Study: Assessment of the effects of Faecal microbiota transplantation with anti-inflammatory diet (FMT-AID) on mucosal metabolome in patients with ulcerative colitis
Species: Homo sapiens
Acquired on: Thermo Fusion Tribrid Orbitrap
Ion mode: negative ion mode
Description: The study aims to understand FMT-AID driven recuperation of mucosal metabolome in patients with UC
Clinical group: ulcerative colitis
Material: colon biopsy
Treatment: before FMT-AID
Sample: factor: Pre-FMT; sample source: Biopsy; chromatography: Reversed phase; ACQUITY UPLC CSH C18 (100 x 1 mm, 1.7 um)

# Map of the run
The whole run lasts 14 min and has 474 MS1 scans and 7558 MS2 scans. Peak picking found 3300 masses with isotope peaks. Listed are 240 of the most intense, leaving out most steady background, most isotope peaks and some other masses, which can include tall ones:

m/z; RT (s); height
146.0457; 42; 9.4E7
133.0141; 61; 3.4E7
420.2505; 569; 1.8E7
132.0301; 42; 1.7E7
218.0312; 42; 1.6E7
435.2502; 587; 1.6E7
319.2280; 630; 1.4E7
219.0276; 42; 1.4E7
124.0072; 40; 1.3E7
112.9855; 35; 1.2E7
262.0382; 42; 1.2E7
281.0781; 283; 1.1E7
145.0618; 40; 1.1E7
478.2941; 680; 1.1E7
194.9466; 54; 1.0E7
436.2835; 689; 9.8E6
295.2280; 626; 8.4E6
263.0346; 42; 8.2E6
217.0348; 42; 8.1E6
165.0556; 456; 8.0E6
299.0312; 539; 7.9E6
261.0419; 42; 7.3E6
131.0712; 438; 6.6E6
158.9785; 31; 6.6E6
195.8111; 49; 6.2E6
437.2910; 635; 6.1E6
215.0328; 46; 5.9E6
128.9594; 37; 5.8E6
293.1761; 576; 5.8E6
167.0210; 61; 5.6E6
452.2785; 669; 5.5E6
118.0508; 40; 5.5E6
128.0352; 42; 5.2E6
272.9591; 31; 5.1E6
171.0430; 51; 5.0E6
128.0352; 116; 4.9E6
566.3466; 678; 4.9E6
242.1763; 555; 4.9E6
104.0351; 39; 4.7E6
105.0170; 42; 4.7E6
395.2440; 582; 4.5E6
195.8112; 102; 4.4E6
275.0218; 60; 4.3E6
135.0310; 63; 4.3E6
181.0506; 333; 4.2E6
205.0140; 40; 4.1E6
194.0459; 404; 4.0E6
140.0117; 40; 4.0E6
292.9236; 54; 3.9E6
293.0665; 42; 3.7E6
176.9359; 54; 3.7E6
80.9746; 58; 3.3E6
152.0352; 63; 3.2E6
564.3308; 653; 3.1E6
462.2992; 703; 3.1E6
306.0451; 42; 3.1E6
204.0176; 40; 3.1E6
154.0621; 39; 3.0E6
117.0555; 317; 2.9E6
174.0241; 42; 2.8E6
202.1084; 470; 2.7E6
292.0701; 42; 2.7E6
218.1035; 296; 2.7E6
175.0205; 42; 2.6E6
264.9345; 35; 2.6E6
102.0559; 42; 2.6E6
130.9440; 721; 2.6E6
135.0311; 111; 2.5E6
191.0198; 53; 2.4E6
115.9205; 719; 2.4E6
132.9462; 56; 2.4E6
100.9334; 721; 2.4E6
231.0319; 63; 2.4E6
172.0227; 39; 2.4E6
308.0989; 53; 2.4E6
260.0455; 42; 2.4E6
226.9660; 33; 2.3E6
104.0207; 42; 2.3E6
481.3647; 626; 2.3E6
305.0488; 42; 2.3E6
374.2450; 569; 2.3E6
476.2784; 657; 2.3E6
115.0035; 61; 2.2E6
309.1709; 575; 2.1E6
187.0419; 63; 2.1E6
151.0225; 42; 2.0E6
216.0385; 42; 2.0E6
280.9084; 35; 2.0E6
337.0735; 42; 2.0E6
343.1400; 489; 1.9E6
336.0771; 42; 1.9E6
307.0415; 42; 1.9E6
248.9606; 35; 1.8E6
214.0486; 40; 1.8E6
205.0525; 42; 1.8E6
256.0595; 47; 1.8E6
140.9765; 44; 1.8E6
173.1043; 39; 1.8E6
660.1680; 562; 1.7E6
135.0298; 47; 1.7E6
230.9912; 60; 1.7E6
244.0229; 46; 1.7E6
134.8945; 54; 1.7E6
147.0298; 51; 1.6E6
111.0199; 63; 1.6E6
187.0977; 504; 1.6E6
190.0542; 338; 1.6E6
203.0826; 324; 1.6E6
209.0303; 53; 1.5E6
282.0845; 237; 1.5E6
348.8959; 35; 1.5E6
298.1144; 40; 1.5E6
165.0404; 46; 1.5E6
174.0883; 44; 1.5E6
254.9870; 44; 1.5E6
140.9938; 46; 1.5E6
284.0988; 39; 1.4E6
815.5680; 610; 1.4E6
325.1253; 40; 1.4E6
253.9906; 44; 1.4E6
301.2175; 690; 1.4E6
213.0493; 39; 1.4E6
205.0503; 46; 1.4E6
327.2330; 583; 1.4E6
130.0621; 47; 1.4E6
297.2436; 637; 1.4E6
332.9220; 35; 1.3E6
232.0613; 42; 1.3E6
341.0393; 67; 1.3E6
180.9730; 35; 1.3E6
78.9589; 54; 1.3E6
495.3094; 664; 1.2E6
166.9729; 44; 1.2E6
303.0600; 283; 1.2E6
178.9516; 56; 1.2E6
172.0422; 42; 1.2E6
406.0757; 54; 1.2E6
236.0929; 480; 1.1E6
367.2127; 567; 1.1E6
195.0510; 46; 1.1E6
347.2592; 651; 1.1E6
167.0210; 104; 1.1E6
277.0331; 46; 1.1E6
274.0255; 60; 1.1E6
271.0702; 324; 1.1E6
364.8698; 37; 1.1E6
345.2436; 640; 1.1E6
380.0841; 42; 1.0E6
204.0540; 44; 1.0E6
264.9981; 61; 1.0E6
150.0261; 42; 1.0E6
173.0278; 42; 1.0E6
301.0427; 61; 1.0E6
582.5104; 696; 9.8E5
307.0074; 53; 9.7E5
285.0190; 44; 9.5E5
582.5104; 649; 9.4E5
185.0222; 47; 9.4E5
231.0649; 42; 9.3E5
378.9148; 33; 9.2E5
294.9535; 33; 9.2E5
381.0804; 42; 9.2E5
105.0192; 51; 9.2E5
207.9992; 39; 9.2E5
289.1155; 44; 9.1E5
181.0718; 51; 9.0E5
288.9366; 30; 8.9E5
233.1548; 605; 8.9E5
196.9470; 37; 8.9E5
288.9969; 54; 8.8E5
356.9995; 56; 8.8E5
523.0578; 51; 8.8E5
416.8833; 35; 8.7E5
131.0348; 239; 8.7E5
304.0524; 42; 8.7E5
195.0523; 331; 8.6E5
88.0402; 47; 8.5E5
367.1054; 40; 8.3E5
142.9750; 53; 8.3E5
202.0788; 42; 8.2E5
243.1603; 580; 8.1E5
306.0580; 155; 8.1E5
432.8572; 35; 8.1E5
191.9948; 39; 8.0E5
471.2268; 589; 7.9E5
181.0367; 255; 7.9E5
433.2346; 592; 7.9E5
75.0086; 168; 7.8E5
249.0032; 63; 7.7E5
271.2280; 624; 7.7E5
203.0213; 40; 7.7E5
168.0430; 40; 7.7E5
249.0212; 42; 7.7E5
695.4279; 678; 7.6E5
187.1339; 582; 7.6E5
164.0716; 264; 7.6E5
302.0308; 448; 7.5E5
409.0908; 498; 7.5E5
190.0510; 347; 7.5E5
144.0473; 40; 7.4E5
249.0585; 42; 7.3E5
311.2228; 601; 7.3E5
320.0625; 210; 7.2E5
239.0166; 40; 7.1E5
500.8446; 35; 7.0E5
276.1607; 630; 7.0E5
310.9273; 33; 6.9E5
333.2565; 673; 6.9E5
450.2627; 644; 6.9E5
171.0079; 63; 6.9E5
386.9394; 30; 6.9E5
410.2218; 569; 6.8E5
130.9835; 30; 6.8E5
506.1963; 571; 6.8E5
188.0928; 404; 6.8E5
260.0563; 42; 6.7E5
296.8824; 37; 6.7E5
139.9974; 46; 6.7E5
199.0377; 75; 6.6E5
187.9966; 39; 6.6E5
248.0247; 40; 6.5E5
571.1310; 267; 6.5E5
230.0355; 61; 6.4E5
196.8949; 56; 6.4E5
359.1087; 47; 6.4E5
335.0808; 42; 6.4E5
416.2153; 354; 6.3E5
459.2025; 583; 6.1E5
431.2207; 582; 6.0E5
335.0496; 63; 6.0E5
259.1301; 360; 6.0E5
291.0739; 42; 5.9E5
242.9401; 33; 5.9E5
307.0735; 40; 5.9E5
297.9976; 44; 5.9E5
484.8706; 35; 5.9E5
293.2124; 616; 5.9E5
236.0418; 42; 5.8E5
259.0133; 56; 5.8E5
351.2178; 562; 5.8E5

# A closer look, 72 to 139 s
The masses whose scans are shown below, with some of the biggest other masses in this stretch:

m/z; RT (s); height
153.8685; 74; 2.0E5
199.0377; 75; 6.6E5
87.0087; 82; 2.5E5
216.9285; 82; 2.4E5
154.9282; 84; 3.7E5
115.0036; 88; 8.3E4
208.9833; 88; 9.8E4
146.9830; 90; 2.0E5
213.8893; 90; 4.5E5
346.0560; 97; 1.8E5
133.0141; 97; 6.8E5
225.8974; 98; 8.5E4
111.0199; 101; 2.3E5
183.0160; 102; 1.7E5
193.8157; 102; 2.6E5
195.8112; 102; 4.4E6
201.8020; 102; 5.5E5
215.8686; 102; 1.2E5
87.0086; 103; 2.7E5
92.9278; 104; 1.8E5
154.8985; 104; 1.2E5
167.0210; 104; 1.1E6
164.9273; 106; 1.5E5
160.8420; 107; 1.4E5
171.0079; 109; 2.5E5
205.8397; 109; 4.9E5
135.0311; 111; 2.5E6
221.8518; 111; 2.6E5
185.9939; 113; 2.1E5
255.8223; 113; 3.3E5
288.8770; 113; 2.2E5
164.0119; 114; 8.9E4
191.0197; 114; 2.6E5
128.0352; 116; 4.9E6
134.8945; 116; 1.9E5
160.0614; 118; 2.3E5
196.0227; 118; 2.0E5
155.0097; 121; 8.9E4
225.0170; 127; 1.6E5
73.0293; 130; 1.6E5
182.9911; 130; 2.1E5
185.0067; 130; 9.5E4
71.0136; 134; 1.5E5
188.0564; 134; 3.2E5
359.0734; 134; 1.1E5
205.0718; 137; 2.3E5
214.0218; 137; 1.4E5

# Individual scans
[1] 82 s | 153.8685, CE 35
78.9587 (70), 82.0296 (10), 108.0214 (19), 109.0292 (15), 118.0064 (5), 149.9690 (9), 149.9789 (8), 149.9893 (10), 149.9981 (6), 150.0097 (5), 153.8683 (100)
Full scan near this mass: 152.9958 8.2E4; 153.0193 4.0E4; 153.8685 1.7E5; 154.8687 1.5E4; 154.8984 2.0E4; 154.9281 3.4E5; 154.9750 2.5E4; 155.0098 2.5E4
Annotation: No confident formula. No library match.

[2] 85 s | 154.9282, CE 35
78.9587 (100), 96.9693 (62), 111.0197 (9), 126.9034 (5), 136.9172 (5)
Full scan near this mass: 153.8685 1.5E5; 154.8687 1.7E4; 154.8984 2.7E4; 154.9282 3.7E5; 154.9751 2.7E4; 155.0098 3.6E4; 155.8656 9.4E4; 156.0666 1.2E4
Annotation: Reads as inorganic or metal-containing ion.

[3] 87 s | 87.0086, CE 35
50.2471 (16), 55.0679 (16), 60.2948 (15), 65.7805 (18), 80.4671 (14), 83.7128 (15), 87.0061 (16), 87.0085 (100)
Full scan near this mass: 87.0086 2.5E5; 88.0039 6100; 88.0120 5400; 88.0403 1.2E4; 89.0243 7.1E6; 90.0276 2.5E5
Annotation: The ion is C3H3O3-. Possibly formed in the source.

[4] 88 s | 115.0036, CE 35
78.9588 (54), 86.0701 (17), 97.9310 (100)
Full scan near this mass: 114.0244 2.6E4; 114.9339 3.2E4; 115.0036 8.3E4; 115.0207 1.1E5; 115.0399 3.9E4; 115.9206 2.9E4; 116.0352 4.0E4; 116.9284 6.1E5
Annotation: Best ion formula, uncertain: C4H3O4-. Some main peaks are unassigned, so the spectrum may be mixed. The spectrum may be mixed.

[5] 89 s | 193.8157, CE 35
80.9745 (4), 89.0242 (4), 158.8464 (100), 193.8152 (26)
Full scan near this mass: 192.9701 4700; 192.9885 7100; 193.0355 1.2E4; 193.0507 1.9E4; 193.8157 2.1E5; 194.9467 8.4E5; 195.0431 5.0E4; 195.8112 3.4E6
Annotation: Reads as inorganic or metal-containing ion. A better scan would help confirm this.

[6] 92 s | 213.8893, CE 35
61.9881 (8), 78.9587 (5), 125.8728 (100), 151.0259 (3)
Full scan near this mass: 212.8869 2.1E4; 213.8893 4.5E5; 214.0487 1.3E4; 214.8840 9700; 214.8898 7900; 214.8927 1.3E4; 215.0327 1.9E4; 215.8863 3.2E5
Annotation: Reads as inorganic or metal-containing ion.

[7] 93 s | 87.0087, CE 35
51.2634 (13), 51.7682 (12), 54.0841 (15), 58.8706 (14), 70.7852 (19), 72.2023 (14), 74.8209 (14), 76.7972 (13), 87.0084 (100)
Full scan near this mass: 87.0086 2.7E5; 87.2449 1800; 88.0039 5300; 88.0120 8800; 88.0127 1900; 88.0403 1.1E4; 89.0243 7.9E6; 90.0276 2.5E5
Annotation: Best ion formula, uncertain: C3H3O3-. Another ion of the same compound would help confirm this. Some main peaks are unassigned, so the spectrum may be mixed.

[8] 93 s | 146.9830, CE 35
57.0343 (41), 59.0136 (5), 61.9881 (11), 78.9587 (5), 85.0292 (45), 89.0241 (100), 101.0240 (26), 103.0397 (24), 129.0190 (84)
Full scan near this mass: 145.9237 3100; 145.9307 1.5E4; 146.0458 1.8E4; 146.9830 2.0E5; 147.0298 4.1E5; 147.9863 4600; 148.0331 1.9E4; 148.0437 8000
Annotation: No confident formula. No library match. The spectrum may be mixed.

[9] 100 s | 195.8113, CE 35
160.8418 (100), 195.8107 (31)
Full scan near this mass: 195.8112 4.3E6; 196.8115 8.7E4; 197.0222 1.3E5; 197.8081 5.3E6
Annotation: Reads as inorganic or metal-containing ion.

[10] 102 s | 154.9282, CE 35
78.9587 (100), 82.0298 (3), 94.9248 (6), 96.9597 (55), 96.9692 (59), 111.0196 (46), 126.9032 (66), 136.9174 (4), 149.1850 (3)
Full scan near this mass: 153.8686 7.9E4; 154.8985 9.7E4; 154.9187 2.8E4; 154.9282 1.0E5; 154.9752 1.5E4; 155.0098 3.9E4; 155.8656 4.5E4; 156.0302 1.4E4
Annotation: Reads as inorganic or metal-containing ion. A better scan would help confirm this. The spectrum may be mixed.

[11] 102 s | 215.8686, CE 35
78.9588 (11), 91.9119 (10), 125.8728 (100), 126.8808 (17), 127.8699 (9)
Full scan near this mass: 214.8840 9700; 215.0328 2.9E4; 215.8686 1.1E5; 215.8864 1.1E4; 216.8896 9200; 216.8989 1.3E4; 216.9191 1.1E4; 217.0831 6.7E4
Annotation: Reads as inorganic or metal-containing ion.

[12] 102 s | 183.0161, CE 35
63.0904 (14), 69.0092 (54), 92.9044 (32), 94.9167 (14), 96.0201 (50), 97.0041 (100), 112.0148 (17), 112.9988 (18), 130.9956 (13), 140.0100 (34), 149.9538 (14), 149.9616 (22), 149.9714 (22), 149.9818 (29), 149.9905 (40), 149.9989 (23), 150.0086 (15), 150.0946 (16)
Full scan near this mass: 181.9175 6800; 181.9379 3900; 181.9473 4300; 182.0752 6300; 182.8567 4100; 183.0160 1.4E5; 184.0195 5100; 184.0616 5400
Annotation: Peaks explained: 97.0041 C3HN2O2-, 96.0201 C3H2N3O-, 69.0092 C2HN2O-. Ion C5H3N4O4-, likely [M-H]- of C5H4N4O4; structure open.
Ranked candidates for C5H4N4O4 [M-H]-: 5-Hydroxyisourate, O=C1N=C(O)C2(O)NC(O)=NC2=N1: 17%; 1,3,6,8-Tetraazaspiro[4.4]nonane-2,4,7,9-tetrone, O=C1NC(=O)C2(N1)NC(=O)NC2=O: 11%; 7-hydroxy-3,9-dihydropurine-2,6,8-trione, O=c1[nH]c(=O)c2c([nH]1)[nH]c(=O)n2O: 10%; O=C1NC(=O)C23NC(=O)NC2(N1)O3: 4%; none of these: 58%

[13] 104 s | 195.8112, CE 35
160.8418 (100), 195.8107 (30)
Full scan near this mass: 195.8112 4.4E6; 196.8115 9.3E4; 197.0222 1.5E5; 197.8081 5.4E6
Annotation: Reads as inorganic or metal-containing ion.

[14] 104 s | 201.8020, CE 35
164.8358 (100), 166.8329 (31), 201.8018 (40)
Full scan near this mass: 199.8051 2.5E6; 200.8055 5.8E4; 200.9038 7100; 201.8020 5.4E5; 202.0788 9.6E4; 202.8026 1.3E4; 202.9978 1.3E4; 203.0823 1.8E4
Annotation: Reads as inorganic or metal-containing ion. A better scan would help confirm this.

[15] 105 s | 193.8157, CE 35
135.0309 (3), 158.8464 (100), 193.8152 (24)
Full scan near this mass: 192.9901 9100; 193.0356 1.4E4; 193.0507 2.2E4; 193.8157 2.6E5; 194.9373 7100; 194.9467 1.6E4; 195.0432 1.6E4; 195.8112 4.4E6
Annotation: Reads as inorganic or metal-containing ion. A better scan would help confirm this.

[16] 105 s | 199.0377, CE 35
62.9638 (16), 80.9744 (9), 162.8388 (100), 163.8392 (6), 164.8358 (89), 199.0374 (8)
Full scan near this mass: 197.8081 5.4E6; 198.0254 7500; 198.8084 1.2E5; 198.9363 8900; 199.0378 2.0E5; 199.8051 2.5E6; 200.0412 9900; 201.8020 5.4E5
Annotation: Reads as inorganic or metal-containing ion.

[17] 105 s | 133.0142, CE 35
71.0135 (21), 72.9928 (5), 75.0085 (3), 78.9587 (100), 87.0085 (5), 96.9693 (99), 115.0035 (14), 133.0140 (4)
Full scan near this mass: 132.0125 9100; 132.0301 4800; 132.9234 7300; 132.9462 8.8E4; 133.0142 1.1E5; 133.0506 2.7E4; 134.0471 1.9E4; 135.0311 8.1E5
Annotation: Assigned ions: 115.0035 C4H3O4-, 87.0085 C3H3O3-, 72.9928 C2HO3-, 71.0135 C3H3O2-. The ion is C4H5O5-. Some main peaks are unassigned, so the spectrum may be mixed. The spectrum may be mixed.

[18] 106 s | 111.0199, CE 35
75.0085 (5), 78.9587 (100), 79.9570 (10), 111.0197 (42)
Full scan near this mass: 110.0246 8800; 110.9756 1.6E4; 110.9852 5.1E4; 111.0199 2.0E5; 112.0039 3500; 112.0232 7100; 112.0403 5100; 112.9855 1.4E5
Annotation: Reads as inorganic or metal-containing ion.

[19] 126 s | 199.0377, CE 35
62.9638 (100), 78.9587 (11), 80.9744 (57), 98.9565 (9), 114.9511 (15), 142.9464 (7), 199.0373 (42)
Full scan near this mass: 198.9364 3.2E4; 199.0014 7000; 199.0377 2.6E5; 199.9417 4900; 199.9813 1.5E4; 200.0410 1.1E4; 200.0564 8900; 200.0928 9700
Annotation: Ion C5H12O6P-, likely [M-H]- of C5H13O6P; structure open. A better scan would help confirm this.
Ranked candidates for C5H13O6P [M-H]-: [(2R,3S)-2,3,4-trihydroxypentyl] dihydrogen phosphite, CC(O)C(O)C(O)COP(O)O: 9%; OCC(CO)(CO)COP(O)O: 3%; none of these: 88%

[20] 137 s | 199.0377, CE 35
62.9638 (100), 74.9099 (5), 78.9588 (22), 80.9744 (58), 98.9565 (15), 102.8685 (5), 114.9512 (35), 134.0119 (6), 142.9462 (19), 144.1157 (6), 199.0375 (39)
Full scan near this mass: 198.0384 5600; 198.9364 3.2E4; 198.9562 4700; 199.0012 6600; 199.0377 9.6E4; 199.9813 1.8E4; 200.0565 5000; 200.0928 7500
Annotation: The ion is C5H12O6P-. A better scan would help confirm this.

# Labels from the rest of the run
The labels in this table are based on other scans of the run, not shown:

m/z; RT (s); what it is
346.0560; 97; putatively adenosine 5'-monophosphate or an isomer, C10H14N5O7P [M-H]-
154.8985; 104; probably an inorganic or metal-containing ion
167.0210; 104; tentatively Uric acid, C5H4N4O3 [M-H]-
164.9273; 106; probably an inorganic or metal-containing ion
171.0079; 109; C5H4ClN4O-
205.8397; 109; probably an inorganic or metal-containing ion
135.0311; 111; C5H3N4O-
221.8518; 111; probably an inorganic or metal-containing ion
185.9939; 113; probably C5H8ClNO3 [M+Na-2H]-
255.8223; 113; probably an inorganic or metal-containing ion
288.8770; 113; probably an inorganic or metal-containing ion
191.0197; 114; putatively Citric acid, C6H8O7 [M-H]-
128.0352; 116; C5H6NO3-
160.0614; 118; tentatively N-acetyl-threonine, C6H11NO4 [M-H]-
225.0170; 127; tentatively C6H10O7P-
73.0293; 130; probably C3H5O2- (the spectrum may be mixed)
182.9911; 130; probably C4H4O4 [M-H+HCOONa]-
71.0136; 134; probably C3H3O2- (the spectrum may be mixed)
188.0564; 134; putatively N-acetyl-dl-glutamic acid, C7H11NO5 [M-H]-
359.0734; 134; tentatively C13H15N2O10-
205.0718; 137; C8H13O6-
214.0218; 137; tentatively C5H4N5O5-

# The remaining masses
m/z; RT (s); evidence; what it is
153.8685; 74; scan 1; unlabelled
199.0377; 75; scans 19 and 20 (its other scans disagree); probably C5H13O6P [M-H]-
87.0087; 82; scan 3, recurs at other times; probably C3H3O3- (perhaps background, or a peak's tail)
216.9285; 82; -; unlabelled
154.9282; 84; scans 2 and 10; probably an inorganic or metal-containing ion
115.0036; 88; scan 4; tentatively C4H3O4- (the spectrum may be mixed)
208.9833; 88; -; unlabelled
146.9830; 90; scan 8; unlabelled
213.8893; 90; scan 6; probably an inorganic or metal-containing ion
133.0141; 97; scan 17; probably C4H5O5- (the spectrum may be mixed)
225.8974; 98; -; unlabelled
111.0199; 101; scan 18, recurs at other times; probably an inorganic or metal-containing ion (perhaps background, or a peak's tail)
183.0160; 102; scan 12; probably C5H4N4O4 [M-H]-
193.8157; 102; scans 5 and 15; probably an inorganic or metal-containing ion
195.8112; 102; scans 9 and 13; probably an inorganic or metal-containing ion
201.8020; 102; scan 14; probably an inorganic or metal-containing ion
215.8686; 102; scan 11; probably an inorganic or metal-containing ion
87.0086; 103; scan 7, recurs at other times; tentatively C3H3O3- (the spectrum may be mixed) (perhaps background, or a peak's tail)
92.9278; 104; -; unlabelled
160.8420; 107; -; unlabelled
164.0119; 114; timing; probably [M-H]- of the molecule that gives 185.9939 (C5H8ClNO3)
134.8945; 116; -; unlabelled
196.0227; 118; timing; probably [M-H+HCOONa]- of the molecule that gives 128.0352 (C5H7NO3)
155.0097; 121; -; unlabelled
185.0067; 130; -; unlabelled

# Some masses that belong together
- At 113 s, 2 masses probably come from one molecule, C5H8ClNO3: 185.9939 [M+Na-2H]- and 164.0119 [M-H]-.
- At 116 s, 2 masses probably come from one molecule, C5H7NO3: 128.0352 [M-H]- and 196.0227 [M-H+HCOONa]-.